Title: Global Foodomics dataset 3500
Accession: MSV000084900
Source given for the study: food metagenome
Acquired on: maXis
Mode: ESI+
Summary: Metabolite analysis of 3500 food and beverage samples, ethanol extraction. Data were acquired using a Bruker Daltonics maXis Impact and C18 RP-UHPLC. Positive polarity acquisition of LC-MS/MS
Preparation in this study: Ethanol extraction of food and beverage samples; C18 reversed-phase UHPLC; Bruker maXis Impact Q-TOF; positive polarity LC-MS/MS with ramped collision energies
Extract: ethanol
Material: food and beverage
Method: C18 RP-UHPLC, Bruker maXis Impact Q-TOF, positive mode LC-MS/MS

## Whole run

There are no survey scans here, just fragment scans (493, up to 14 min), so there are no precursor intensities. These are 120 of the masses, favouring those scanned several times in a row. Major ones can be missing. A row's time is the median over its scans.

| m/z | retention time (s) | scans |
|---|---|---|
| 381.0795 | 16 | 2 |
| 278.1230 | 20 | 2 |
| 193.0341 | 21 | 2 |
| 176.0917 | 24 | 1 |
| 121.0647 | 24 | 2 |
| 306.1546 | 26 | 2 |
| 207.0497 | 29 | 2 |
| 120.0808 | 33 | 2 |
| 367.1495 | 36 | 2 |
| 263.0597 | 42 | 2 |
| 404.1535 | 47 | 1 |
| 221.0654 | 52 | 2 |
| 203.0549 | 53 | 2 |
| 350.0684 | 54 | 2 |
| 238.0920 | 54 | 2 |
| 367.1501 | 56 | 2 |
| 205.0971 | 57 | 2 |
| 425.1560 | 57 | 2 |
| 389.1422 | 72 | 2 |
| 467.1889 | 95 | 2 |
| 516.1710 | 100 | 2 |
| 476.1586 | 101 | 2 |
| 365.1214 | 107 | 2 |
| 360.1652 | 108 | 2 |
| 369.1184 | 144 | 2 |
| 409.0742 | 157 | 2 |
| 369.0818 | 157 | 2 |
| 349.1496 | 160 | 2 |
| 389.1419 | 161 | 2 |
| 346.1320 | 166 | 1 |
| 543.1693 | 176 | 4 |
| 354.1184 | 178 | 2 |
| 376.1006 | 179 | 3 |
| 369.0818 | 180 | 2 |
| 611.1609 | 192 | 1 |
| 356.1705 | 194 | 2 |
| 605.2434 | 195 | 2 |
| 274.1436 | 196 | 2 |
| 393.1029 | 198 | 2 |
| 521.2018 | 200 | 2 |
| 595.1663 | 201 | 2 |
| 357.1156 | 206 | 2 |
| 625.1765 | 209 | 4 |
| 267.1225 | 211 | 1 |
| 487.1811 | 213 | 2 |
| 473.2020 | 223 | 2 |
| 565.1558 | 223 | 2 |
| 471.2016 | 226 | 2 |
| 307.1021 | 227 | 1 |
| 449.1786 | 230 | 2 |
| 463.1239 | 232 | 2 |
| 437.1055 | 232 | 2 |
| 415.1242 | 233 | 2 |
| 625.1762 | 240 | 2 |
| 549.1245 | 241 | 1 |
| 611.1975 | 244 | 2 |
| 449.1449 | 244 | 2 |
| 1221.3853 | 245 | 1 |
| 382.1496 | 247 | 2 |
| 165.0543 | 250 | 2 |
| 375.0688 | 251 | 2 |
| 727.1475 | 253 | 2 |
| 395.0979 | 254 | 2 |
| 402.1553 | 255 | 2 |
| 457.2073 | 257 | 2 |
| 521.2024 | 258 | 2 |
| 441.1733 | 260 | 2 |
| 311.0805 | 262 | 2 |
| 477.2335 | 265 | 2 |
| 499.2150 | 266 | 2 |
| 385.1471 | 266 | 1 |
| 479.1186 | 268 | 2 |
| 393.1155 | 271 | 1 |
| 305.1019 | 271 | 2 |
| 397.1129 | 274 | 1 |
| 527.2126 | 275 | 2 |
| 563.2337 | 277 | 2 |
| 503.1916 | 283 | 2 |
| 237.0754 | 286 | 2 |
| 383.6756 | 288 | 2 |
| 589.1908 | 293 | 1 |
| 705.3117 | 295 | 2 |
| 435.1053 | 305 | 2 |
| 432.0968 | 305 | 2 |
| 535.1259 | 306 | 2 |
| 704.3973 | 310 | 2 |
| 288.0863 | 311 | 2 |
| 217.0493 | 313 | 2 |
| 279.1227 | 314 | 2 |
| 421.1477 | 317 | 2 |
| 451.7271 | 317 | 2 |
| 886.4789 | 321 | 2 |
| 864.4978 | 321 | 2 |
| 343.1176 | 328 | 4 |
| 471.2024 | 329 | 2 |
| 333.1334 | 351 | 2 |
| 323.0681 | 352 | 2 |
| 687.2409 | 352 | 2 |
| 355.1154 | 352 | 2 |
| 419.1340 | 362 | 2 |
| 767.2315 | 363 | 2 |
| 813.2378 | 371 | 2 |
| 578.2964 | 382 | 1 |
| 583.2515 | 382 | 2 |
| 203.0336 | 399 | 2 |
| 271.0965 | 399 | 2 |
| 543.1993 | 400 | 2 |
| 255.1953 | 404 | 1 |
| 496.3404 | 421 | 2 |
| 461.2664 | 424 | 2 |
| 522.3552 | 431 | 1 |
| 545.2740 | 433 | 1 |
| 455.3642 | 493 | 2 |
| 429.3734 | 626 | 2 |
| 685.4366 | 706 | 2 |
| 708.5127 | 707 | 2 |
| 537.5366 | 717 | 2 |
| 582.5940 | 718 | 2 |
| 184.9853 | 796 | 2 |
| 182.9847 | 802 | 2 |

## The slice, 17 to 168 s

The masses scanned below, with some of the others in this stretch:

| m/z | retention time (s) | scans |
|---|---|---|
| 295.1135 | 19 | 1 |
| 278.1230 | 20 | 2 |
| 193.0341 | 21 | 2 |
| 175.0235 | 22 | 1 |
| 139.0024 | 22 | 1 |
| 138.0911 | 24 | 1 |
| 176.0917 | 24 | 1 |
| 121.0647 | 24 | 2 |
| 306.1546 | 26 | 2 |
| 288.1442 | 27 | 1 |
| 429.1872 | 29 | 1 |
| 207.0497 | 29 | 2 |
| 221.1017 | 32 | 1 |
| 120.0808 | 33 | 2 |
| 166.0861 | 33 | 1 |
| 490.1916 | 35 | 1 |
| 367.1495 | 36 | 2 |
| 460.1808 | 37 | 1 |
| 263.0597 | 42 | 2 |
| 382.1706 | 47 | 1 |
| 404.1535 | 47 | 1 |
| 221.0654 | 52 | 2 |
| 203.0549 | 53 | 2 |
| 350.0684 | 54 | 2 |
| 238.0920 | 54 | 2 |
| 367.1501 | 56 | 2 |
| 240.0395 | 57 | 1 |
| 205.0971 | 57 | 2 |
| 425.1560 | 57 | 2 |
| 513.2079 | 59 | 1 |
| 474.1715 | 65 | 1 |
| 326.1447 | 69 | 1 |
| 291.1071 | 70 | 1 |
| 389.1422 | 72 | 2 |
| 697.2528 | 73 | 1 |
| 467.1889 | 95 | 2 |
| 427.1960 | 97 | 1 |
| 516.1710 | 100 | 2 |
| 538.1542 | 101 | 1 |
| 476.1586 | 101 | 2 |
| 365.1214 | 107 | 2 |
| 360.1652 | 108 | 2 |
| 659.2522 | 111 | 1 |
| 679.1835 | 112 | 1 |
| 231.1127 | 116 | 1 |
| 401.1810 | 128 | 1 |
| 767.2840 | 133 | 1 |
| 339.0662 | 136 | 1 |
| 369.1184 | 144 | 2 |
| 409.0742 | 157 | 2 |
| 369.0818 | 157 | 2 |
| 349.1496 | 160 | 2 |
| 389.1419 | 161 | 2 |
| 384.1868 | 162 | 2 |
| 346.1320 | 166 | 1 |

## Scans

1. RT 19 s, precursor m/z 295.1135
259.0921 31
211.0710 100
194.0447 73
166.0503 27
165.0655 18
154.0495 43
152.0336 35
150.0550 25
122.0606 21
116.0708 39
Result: Ion C10H19N2O8+, likely [M+H]+ of C10H18N2O8; structure open. Confidence 0.98.
Possible structures for C10H18N2O8 [M+H]+ (probability): NC(=O)CC(NC(C=O)C(O)C(O)C(O)CO)C(=O)O (in silico): 0.15 | Fructose-asparagine, NC(=O)CC(NCC(=O)C(O)C(O)C(O)CO)C(=O)O: 0.12 | NC(=O)CC(NCC1(O)OCC(O)C(O)C1O)C(=O)O: 0.05 | not listed: 0.68
Annotated peaks: 116.0708 C5H10NO2+ | 122.0606 C7H8NO+ | 150.0550 C8H8NO2+ | 152.0336 C7H6NO3+ | 154.0495 C7H8NO3+ | 165.0655 C8H9N2O2+ | 166.0503 C8H8NO3+ | 194.0447 C9H8NO4+ | 211.0710 C9H11N2O4+ | 259.0921 C10H15N2O6+ (loss of 2 H2O)

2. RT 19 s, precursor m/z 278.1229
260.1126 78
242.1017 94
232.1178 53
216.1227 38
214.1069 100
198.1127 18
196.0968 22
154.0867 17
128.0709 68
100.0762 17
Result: Ion C11H20NO7+, likely [M+H]+ of C11H19NO7; structure open. Confidence 0.98. Likely class: Carboxylic acids and derivatives.
Possible structures for C11H19NO7 [M+H]+ (probability): O=C(CN1CCCC1C(=O)O)C(O)C(O)C(O)CO: 0.25 | O=C(O)C1CCCN1CC1(O)OCC(O)C(O)C1O: 0.12 | N-(1-Deoxy-1-fructosyl)proline, O=C(O)C1CCCN1CC1(O)OC(CO)C(O)C1O: 0.07 | O=C(O)C1CCCN1C1C(O)OC(CO)C(O)C1O: 0.05 | not listed: 0.51
Annotated peaks: 100.0762 C5H10NO+ | 128.0709 C6H10NO2+ | 154.0867 C8H12NO2+ | 196.0968 C10H14NO3+ | 198.1127 C10H16NO3+ (loss of CH4O4) | 214.1069 C10H16NO4+ (loss of CH2O2 + H2O) | 216.1227 C10H18NO4+ (loss of CH2O3) | 232.1178 C10H18NO5+ (loss of CH2O2) | 242.1017 C11H16NO5+ (loss of 2 H2O) | 260.1126 C11H18NO6+ (loss of H2O)

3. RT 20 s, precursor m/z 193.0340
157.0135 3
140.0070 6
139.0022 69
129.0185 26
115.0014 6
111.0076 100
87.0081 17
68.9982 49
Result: C6H8O7, seen as [M+H]+. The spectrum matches Citric acid, O=C(O)CC(O)(CC(=O)O)C(=O)O (MSI level 2). Compound class: Carboxylic acids and derivatives.
Annotated peaks: 87.0081 C3H3O3+ | 111.0076 C5H3O3+ | 129.0185 C5H5O4+ (loss of CH2O2 + H2O)

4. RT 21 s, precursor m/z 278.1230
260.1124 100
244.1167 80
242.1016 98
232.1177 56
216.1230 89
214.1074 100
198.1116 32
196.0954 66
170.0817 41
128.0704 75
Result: Ion C11H20NO7+, likely [M+H]+ of C11H19NO7; structure open. Confidence 0.95. Likely class: Carboxylic acids and derivatives.
Possible structures for C11H19NO7 [M+H]+ (probability): O=C(CN1CCCC1C(=O)O)C(O)C(O)C(O)CO: 0.25 | O=C(O)C1CCCN1CC1(O)OCC(O)C(O)C1O: 0.12 | N-(1-Deoxy-1-fructosyl)proline, O=C(O)C1CCCN1CC1(O)OC(CO)C(O)C1O: 0.07 | O=C(O)C1CCCN1C1C(O)OC(CO)C(O)C1O: 0.05 | not listed: 0.51
Annotated peaks: 128.0704 C6H10NO2+ | 170.0817 C8H12NO3+ | 198.1116 C10H16NO3+ (loss of CH4O4) | 214.1074 C10H16NO4+ (loss of CH2O2 + H2O) | 216.1230 C10H18NO4+ (loss of CH2O3) | 232.1177 C10H18NO5+ (loss of CH2O2) | 242.1016 C11H16NO5+ (loss of 2 H2O) | 260.1124 C11H18NO6+ (loss of H2O)

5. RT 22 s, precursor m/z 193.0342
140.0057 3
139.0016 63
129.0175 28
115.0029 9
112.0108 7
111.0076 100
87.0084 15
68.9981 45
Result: The ion is C6H9O7+. This ion alone may not settle the call. Confidence 0.98.
Annotated peaks: 87.0084 C3H3O3+ | 111.0076 C5H3O3+ | 115.0029 C4H3O4+ (loss of C2H6O3) | 129.0175 C5H5O4+ (loss of CH2O2 + H2O)

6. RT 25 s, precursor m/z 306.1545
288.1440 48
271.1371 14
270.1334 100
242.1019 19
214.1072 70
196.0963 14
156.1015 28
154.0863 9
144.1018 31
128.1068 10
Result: Ion C13H24NO7+, likely [M+H]+ of C13H23NO7; structure open. Confidence 0.97. Likely class: Carboxylic acids and derivatives.
Possible structures for C13H23NO7 [M+H]+ (probability): CCOC(=O)C1CCCN1CC(=O)C(O)C(O)C(O)CO (in silico): 0.15 | CCOC(=O)C1CCCN1CC1(O)OC(CO)C(O)C1O (in silico): 0.03 | CCOC(=O)C1CCCN1CC1(O)OCC(O)C(O)C1O (in silico): 0.03 | not listed: 0.79
Annotated peaks: 128.1068 C7H14NO+ | 144.1018 C7H14NO2+ | 154.0863 C8H12NO2+ | 156.1015 C8H14NO2+ | 196.0963 C10H14NO3+ | 214.1072 C10H16NO4+ (loss of C3H8O3) | 242.1019 C11H16NO5+ | 270.1334 C13H20NO5+ (loss of 2 H2O) | 288.1440 C13H22NO6+ (loss of H2O)

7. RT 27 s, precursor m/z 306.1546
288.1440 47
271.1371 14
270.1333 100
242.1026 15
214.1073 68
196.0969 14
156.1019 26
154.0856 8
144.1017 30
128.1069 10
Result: Ion C13H24NO7+, likely [M+H]+ of C13H23NO7; structure open. Confidence 0.97. Likely class: Carboxylic acids and derivatives.
Possible structures for C13H23NO7 [M+H]+ (probability): CCOC(=O)C1CCCN1CC(=O)C(O)C(O)C(O)CO (in silico): 0.15 | CCOC(=O)C1CCCN1CC1(O)OC(CO)C(O)C1O (in silico): 0.03 | CCOC(=O)C1CCCN1CC1(O)OCC(O)C(O)C1O (in silico): 0.03 | not listed: 0.79
Annotated peaks: 128.1069 C7H14NO+ | 144.1017 C7H14NO2+ | 154.0856 C8H12NO2+ | 156.1019 C8H14NO2+ | 196.0969 C10H14NO3+ | 214.1073 C10H16NO4+ (loss of C3H8O3) | 242.1026 C11H16NO5+ | 270.1333 C13H20NO5+ (loss of 2 H2O) | 288.1440 C13H22NO6+ (loss of H2O)

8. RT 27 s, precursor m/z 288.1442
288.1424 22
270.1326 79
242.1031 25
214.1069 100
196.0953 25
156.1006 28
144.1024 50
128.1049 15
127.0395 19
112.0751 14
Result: Comes out with scan 6, and the two masses fit one molecule, C13H23NO7, as [M+H]+ there and [M+H-H2O]+ here. The ion is then C13H22NO6+.
Annotated peaks: 112.0751 C6H10NO+ | 127.0395 C6H7O3+ | 144.1024 C7H14NO2+ | 214.1069 C10H16NO4+ (loss of C3H6O2) | 242.1031 C11H16NO5+ (loss of C2H6O) | 270.1326 C13H20NO5+ (loss of H2O)

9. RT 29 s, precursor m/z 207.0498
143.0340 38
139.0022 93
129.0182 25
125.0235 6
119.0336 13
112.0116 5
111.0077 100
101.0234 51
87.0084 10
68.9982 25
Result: Level 3: related to the [M+H]+ ion of Citric acid, O=C(O)CC(O)(CC(=O)O)C(=O)O, with +CH2 (+14.0157 Da). Formula C7H10O7, [M+H]+. The formula is firmer than the structure.
Annotated peaks: 87.0084 C3H3O3+ | 101.0234 C4H5O3+ | 111.0077 C5H3O3+ | 125.0235 C6H5O3+ | 129.0182 C5H5O4+ (loss of C2H6O3) | 143.0340 C6H7O4+ (loss of CH2O2 + H2O)

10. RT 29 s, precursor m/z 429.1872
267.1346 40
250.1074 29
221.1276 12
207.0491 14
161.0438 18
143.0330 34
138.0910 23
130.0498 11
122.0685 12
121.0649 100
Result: Ion C19H29N2O9+, likely [M+H]+ of C19H28N2O9; structure open. Confidence 0.93.
Possible structures for C19H28N2O9 [M+H]+ (probability): NC(CCC(=O)NCCc1ccc(OC2OC(CO)C(O)C(O)C2O)cc1)C(=O)O (in silico): 0.18 | NC(=O)CCC(NCCc1ccc(OC2OC(CO)C(O)C(O)C2O)cc1)C(=O)O (in silico): 0.04 | not listed: 0.78
Annotated peaks: 121.0649 C8H9O+ | 130.0498 C5H8NO3+ | 138.0910 C8H12NO+ | 143.0330 C6H7O4+ | 161.0438 C6H9O5+ | 207.0491 C7H11O7+ | 221.1276 C12H17N2O2+ | 250.1074 C13H16NO4+ | 267.1346 C13H19N2O4+

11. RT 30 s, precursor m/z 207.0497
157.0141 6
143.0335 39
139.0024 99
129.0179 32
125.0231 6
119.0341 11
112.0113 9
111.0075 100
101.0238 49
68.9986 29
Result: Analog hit: Citric acid | O=C(O)CC(O)(CC(=O)O)C(=O)O | [M+H]+ | delta +14.0157 | +CH2. Formula C7H10O7, [M+H]+. Treat the relationship as a lead only.
Annotated peaks: 101.0238 C4H5O3+ | 111.0075 C5H3O3+ | 125.0231 C6H5O3+ | 129.0179 C5H5O4+ (loss of C2H6O3) | 143.0335 C6H7O4+ (loss of CH2O2 + H2O)

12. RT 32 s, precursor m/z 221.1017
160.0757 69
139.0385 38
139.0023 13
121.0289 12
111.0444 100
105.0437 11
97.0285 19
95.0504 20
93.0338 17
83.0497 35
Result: Ion C9H17O6+, likely [M+H]+ of C9H16O6; structure open. Confidence 0.96.
Annotated peaks: 83.0497 C5H7O+ | 93.0338 C6H5O+ | 97.0285 C5H5O2+ | 111.0444 C6H7O2+ | 121.0289 C7H5O2+ | 139.0385 C7H7O3+

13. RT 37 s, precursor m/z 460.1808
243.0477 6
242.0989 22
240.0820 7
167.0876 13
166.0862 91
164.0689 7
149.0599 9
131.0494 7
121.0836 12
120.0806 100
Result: The ion is C20H30NO11+. Confidence 1.00. Likely class: Carboxylic acids and derivatives.
Annotated peaks: 120.0806 C8H10N+ | 131.0494 C9H7O+ | 149.0599 C9H9O2+ | 166.0862 C9H12NO2+

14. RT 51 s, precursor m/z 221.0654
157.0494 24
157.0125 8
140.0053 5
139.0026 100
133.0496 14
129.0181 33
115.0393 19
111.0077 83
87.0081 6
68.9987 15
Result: Ion C8H13O7+, likely [M+H]+ of C8H12O7; structure open. Confidence 1.00. Likely class: Carboxylic acids and derivatives.
Possible structures for C8H12O7 [M+H]+ (probability): 2-(2-ethoxy-2-oxoethyl)-2-hydroxybutanedioic acid, CCOC(=O)CC(O)(CC(=O)O)C(=O)O: 0.40 | Citronensauredimethylester, COC(=O)CC(O)(CC(=O)OC)C(=O)O: 0.04 | 3-ethoxycarbonyl-3-hydroxypentanedioic acid, CCOC(=O)C(O)(CC(=O)O)CC(=O)O: 0.03 | not listed: 0.53
Annotated peaks: 87.0081 C3H3O3+ | 111.0077 C5H3O3+ | 115.0393 C5H7O3+ | 129.0181 C5H5O4+ (loss of C3H8O3) | 133.0496 C5H9O4+ (loss of C3H4O3) | 157.0125 C6H5O5+ | 157.0494 C7H9O4+ (loss of CH2O2 + H2O)

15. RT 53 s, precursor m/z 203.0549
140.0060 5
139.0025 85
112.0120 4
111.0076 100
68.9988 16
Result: Elutes with scan 14, and together they fit one molecule, C8H12O7, as [M+H]+ there and [M+H-H2O]+ here. The ion is then C8H11O6+.
Annotated peaks: 111.0076 C5H3O3+ (loss of C3H8O3)

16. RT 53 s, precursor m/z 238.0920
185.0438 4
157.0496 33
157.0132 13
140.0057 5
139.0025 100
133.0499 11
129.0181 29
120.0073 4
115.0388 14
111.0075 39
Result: Appears at about the same time as scan 14, and the two masses fit one molecule, C8H12O7, as [M+H]+ there and [M+NH4]+ here. That would make the ion C8H16NO7+.
Possible structures for C8H12O7 [M+NH4]+ (probability): 2-(2-ethoxy-2-oxoethyl)-2-hydroxybutanedioic acid, CCOC(=O)CC(O)(CC(=O)O)C(=O)O: 0.24 | 3-ethoxycarbonyl-3-hydroxypentanedioic acid, CCOC(=O)C(O)(CC(=O)O)CC(=O)O: 0.06 | not listed: 0.70
Annotated peaks: 111.0075 C5H3O3+ | 115.0388 C5H7O3+ | 129.0181 C5H5O4+ | 133.0499 C5H9O4+ | 157.0132 C6H5O5+ | 157.0496 C7H9O4+

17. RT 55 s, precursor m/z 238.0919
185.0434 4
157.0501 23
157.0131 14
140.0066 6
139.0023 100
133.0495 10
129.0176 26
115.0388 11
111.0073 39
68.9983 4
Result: Appears at about the same time as scan 14, and the two masses fit one molecule, C8H12O7, as [M+H]+ there and [M+NH4]+ here. The ion is then C8H16NO7+.
Possible structures for C8H12O7 [M+NH4]+ (probability): 2-(2-ethoxy-2-oxoethyl)-2-hydroxybutanedioic acid, CCOC(=O)CC(O)(CC(=O)O)C(=O)O: 0.24 | 3-ethoxycarbonyl-3-hydroxypentanedioic acid, CCOC(=O)C(O)(CC(=O)O)CC(=O)O: 0.06 | not listed: 0.70
Annotated peaks: 111.0073 C5H3O3+ | 115.0388 C5H7O3+ | 129.0176 C5H5O4+ | 133.0495 C5H9O4+ | 157.0131 C6H5O5+ | 157.0501 C7H9O4+ | 185.0434 C8H9O5+ (loss of 2 H2O + NH3)

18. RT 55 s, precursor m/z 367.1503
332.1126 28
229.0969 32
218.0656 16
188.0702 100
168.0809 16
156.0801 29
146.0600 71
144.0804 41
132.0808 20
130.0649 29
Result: Neutral formula C17H22N2O7 ([M+H]+); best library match 1-beta-D-Glucopyranosyl-L-tryptophan, SMILES NC(Cc1cn(C2OC(CO)C(O)C(O)C2O)c2ccccc12)C(=O)O. Compound class: Nucleosides, nucleotides, and analogues > Nucleoside and nucleotide analogues.
Annotated peaks: 130.0649 C9H8N+ indolylmethyl (quinolinium) | 132.0808 C9H10N+ | 144.0804 C10H10N+ | 146.0600 C9H8NO+ | 156.0801 C11H10N+ | 168.0809 C12H10N+ | 188.0702 C11H10NO2+ | 218.0656 C8H12NO6+ | 229.0969 C13H13N2O2+ | 332.1126 C17H18NO6+ (loss of H2O + NH3)

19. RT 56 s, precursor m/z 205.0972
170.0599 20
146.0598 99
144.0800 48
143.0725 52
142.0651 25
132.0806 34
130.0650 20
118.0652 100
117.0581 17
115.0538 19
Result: [M+H]+ of Tryptophan (C11H12N2O2); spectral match. NC(Cc1c[nH]c2ccccc12)C(=O)O. Compound class: Indoles and derivatives.
Annotated peaks: 115.0538 C9H7+ (loss of C2H6N2O2) | 117.0581 C8H7N+• | 118.0652 C8H8N+ (piece *c1c[nH]c2ccccc12) | 130.0650 C9H8N+ indolylmethyl (quinolinium) | 132.0806 C9H10N+ (piece *Cc1c[nH]c2ccccc12) | 142.0651 C10H8N+ (loss of CH5NO2) | 143.0725 C10H9N+• | 144.0800 C10H10N+ (loss of CH3NO2) | 146.0598 C9H8NO+ (loss of C2H5NO) | 170.0599 C11H8NO+ (loss of H2O + NH3)

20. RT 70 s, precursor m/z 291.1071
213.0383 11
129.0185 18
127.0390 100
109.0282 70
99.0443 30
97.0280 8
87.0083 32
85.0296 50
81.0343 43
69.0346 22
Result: The ion is C12H19O8+. Confidence 1.00. Likely class: Organooxygen compounds.
Possible structures for C12H20O9 [M+H-H2O]+ (probability): CC(C)OC1OC(COC(=O)CC(=O)O)C(O)C(O)C1O (in silico): 0.18 | not listed: 0.82
Annotated peaks: 81.0343 C5H5O+ | 87.0083 C3H3O3+ | 97.0280 C5H5O2+ | 99.0443 C5H7O2+ | 109.0282 C6H5O2+ | 127.0390 C6H7O3+ | 129.0185 C5H5O4+ | 213.0383 C9H9O6+

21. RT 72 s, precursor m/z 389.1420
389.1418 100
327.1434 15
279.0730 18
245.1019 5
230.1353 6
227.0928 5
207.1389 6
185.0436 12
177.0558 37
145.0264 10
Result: The ion is C15H26NaO10+. A better scan would help confirm this.

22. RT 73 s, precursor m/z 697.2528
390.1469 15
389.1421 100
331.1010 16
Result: Formula: undetermined. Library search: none.

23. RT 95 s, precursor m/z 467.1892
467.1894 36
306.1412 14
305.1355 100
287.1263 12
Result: Ion C21H32NaO10+, likely [M+Na]+ of C21H32O10; structure open. Confidence 0.98.
Annotated peaks: 287.1263 C15H20NaO4+ | 305.1355 C15H22NaO5+ | 467.1894 C21H32NaO10+ (precursor)

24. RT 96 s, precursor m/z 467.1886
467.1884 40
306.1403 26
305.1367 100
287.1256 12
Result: Ion C21H32NaO10+, likely [M+Na]+ of C21H32O10; structure open. Confidence 0.98.
Annotated peaks: 287.1256 C15H20NaO4+ | 305.1367 C15H22NaO5+ | 467.1884 C21H32NaO10+ (precursor)

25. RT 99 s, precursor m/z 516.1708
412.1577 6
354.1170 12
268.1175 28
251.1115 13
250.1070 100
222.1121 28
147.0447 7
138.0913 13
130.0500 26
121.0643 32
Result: Tentative composition C22H30NO13+. Confidence 0.67.
Annotated peaks: 121.0643 C8H9O+ | 130.0500 C5H8NO3+ | 138.0913 C8H12NO+ | 147.0447 C9H7O2+ | 222.1121 C12H16NO3+ | 250.1070 C13H16NO4+ | 268.1175 C13H18NO5+ | 354.1170 C16H20NO8+

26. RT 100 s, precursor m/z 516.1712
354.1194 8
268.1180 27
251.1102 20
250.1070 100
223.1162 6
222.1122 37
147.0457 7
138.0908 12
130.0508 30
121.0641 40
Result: Tentative composition C22H30NO13+. Confidence 0.67.
Annotated peaks: 121.0641 C8H9O+ | 138.0908 C8H12NO+ | 222.1122 C12H16NO3+ | 250.1070 C13H16NO4+ | 268.1180 C13H18NO5+ | 354.1194 C16H20NO8+

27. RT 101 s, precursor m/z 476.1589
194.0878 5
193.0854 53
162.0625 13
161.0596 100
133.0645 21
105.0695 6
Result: Tentative composition C20H30NO10S+. Confidence 0.69.
Annotated peaks: 105.0695 C8H9+ | 133.0645 C9H9O+ | 161.0596 C10H9O2+ | 193.0854 C11H13O3+

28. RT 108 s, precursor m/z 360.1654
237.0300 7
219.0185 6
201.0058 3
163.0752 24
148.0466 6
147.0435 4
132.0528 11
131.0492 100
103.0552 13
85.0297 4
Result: [M+NH4]+ of C16H22O8; probably coniferin, COc1cc(C=CCO)ccc1OC1OC(CO)C(O)C(O)C1O or a near isomer. Confidence 0.76.
Possible structures for C16H22O8 [M+NH4]+ (probability): coniferin, COc1cc(C=CCO)ccc1OC1OC(CO)C(O)C(O)C1O: 0.39 | COc1cc(C=CCOC2OC(CO)C(O)C(O)C2O)ccc1O: 0.08 | not listed: 0.53
Annotated peaks: 131.0492 C9H7O+ | 147.0435 C9H7O2+ | 163.0752 C10H11O2+

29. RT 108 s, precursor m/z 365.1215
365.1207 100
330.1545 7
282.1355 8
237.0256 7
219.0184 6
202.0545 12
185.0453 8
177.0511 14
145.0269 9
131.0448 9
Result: Appears at about the same time as scan 28, and the two masses fit one molecule, C16H22O8, as [M+NH4]+ there and [M+Na]+ here. That would make the ion C16H22NaO8+.

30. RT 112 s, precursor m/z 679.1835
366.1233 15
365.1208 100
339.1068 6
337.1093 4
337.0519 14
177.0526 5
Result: Tentative composition C29H36NaO17+. Confidence 0.83.
Annotated peaks: 177.0526 C8H10NaO3+ | 337.0519 C13H14NaO9+ | 339.1068 C16H19O8+ | 365.1208 C16H22NaO8+

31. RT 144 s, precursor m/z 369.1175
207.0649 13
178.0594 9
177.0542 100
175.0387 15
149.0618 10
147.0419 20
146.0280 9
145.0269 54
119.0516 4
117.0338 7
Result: Ion C17H21O9+, likely [M+H]+ of C17H20O9; structure open. A better scan would help confirm this. Confidence 0.89.
Annotated peaks: 117.0338 C8H5O+ | 175.0387 C10H7O3+ | 177.0542 C10H9O3+ | 207.0649 C11H11O4+

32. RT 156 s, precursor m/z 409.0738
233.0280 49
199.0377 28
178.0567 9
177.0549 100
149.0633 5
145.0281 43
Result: [M+Na]+ of C16H18O11, probably O-Feruloylgalactaric acid, COc1cc(C=CC(=O)OC(C(=O)O)C(O)C(O)C(O)C(=O)O)ccc1O. Confidence 0.85. Likely class: Organooxygen compounds.
Possible structures for C16H18O11 [M+Na]+ (probability): O-Feruloylgalactaric acid, COc1cc(C=CC(=O)OC(C(=O)O)C(O)C(O)C(O)C(=O)O)ccc1O: 0.85 | not listed: 0.15
Annotated peaks: 145.0281 C9H5O2+ | 177.0549 C10H9O3+ feruloyl acylium | 233.0280 C8H9O8+

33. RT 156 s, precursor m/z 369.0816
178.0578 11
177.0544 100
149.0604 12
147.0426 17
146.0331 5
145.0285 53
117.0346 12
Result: Ion C16H17O10+, likely [M+H]+ of C16H16O10; structure open. Confidence 0.96.
Annotated peaks: 145.0285 C9H5O2+ | 149.0604 C9H9O2+ | 177.0544 C10H9O3+

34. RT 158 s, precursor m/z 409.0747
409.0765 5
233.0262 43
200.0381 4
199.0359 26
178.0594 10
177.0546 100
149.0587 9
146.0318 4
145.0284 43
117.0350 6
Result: [M+Na]+ of C16H18O11, probably O-Feruloylgalactaric acid, COc1cc(C=CC(=O)OC(C(=O)O)C(O)C(O)C(O)C(=O)O)ccc1O. Confidence 0.85. Likely class: Organooxygen compounds.
Possible structures for C16H18O11 [M+Na]+ (probability): O-Feruloylgalactaric acid, COc1cc(C=CC(=O)OC(C(=O)O)C(O)C(O)C(O)C(=O)O)ccc1O: 0.85 | not listed: 0.15
Annotated peaks: 145.0284 C9H5O2+ | 149.0587 C9H9O2+ (piece *C=Cc1ccc(O)c(OC)c1) | 177.0546 C10H9O3+ feruloyl acylium | 199.0359 C10H8NaO3+ | 233.0262 C6H10NaO8+ | 409.0765 C16H18NaO11+ (precursor)

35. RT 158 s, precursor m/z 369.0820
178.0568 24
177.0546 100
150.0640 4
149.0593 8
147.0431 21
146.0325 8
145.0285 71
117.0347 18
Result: Ion C16H17O10+, likely [M+H]+ of C16H16O10; structure open. Confidence 0.96.
Annotated peaks: 145.0285 C9H5O2+ | 147.0431 C9H7O2+ | 149.0593 C9H9O2+ | 177.0546 C10H9O3+

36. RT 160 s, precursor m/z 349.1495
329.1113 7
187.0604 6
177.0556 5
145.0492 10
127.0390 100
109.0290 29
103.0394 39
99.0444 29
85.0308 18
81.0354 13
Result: The ion is C15H25O9+. Confidence 1.00.
Annotated peaks: 99.0444 C5H7O2+ | 103.0394 C4H7O3+ | 109.0290 C6H5O2+ | 127.0390 C6H7O3+ | 145.0492 C6H9O4+ | 187.0604 C8H11O5+

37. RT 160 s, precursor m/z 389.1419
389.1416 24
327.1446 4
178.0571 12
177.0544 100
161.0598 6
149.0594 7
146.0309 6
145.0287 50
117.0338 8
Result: Ion C15H26NaO10+, likely [M+Na]+ of C15H26O10; structure open. Confidence 0.83.
Annotated peaks: 117.0338 C8H5O+ | 145.0287 C9H5O2+ | 149.0594 C9H9O2+ | 161.0598 C10H9O2+ | 177.0544 C10H9O3+ | 389.1416 C15H26NaO10+ (precursor)

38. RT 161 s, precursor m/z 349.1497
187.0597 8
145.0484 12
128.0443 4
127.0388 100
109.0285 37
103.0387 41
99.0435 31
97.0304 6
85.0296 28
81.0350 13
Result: The ion is C15H25O9+. Confidence 1.00.
Annotated peaks: 99.0435 C5H7O2+ | 103.0387 C4H7O3+ | 109.0285 C6H5O2+ | 127.0388 C6H7O3+ | 187.0597 C8H11O5+

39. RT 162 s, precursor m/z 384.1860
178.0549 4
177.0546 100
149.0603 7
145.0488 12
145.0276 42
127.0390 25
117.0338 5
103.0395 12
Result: Elutes with scan 37, and the two masses fit one molecule, C15H26O10, as [M+Na]+ there and [M+NH4]+ here. That would make the ion C15H30NO10+.
Annotated peaks: 103.0395 C4H7O3+ | 117.0338 C8H5O+ | 127.0390 C6H7O3+ | 145.0276 C9H5O2+ | 145.0488 C6H9O4+ | 149.0603 C9H9O2+ | 177.0546 C10H9O3+

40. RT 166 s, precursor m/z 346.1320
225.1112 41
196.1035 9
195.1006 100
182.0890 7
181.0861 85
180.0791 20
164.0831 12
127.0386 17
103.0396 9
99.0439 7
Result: Tentative composition C15H24NO6S+. Confidence 0.61.
Annotated peaks: 99.0439 C5H7O2+ | 103.0396 C4H7O3+ | 127.0386 C6H7O3+ | 164.0831 C10H12O2+• | 181.0861 C10H13O3+ | 195.1006 C11H15O3+ | 225.1112 C12H17O4+

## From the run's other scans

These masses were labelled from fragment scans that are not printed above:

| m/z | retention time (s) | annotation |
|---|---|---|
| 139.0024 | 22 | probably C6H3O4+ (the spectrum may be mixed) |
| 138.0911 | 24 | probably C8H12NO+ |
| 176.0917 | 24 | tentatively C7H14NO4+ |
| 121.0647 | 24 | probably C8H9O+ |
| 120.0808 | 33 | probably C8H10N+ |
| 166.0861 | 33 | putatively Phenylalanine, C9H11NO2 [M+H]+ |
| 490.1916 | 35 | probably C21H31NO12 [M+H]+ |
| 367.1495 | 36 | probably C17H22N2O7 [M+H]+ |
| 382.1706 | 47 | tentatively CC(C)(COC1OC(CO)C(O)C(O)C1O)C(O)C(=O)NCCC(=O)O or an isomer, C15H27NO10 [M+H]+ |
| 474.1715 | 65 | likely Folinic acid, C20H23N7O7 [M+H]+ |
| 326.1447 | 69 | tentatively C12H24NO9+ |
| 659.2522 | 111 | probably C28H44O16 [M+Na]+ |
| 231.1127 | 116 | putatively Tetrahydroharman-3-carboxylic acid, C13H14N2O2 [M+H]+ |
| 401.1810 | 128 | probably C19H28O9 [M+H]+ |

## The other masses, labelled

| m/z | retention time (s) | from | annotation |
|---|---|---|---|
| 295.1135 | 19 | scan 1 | probably C10H18N2O8 [M+H]+ |
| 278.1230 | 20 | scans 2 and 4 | probably C11H19NO7 [M+H]+ |
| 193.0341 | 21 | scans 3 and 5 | putatively Citric acid, C6H8O7 [M+H]+ |
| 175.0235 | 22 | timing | probably [M+H-H2O]+ of the molecule that gives 193.0341 (putatively Citric acid) |
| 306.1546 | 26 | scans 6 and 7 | probably C13H23NO7 [M+H]+ |
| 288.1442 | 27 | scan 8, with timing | probably [M+H-H2O]+ of the molecule that gives 306.1546 (C13H23NO7) |
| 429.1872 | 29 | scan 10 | probably C19H28N2O9 [M+H]+ |
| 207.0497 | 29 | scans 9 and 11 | probably C7H10O7 [M+H]+ |
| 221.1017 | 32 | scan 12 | probably C9H16O6 [M+H]+ |
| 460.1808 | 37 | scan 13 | C20H30NO11+ |
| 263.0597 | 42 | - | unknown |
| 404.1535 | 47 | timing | probably [M+Na]+ of the molecule that gives 382.1706 (C15H27NO10) |
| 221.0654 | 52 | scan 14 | probably C8H12O7 [M+H]+ |
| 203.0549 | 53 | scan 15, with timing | probably [M+H-H2O]+ of the molecule that gives 221.0654 (C8H12O7) |
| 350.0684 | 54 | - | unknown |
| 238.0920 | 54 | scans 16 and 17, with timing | probably [M+NH4]+ of the molecule that gives 221.0654 (C8H12O7) |
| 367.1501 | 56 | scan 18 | putatively 1-beta-D-Glucopyranosyl-L-tryptophan, C17H22N2O7 [M+H]+ |
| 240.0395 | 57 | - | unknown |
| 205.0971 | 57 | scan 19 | putatively Tryptophan, C11H12N2O2 [M+H]+ |
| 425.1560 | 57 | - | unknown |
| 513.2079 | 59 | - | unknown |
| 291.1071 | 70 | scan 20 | C12H19O8+ |
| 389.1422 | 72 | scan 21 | probably C15H26NaO10+ |
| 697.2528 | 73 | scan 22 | unknown |
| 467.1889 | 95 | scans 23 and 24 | probably C21H32O10 [M+Na]+ |
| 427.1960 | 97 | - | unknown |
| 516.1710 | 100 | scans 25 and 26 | tentatively C22H30NO13+ |
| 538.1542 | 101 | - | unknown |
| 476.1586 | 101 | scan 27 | tentatively C20H30NO10S+ |
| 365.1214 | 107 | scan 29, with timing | probably [M+Na]+ of the molecule that gives 360.1652 (likely coniferin or an isomer) |
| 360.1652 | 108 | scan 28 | likely coniferin or an isomer, C16H22O8 [M+NH4]+ |
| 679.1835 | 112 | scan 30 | tentatively C29H36NaO17+ |
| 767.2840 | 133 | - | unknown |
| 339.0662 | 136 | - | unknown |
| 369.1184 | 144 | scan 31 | probably C17H20O9 [M+H]+ |
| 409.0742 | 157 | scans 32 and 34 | likely O-Feruloylgalactaric acid, C16H18O11 [M+Na]+ |
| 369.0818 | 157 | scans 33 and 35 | probably C16H16O10 [M+H]+ |
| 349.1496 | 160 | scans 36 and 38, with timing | probably [M+H-H2O]+ of the molecule that gives 384.1868 (C15H26O10) |
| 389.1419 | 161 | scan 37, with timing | probably [M+Na]+ of the molecule that gives 384.1868 (C15H26O10) |
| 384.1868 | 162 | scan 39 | probably C15H26O10 [M+NH4]+ |
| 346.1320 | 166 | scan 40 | tentatively C15H24NO6S+ |

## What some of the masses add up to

- At 21 s, 2 masses probably come from one molecule, putatively Citric acid (C6H8O7): 193.0341 [M+H]+ and 175.0235 [M+H-H2O]+.
- At 26 s, 2 masses probably come from one molecule, C13H23NO7: 306.1546 [M+H]+ and 288.1442 [M+H-H2O]+.
- At 47 s, 2 masses probably come from one molecule, tentatively CC(C)(COC1OC(CO)C(O)C(O)C1O)C(O)C(=O)NCCC(=O)O or an isomer (C15H27NO10): 382.1706 [M+H]+ and 404.1535 [M+Na]+.
- At 52 s, 3 masses probably come from one molecule, C8H12O7: 221.0654 [M+H]+, 238.0920 [M+NH4]+ and 203.0549 [M+H-H2O]+.
- At 108 s, 2 masses probably come from one molecule, likely coniferin or an isomer (C16H22O8): 360.1652 [M+NH4]+ and 365.1214 [M+Na]+.
- At 162 s, 3 masses probably come from one molecule, C15H26O10: 384.1868 [M+NH4]+, 389.1419 [M+Na]+ and 349.1496 [M+H-H2O]+.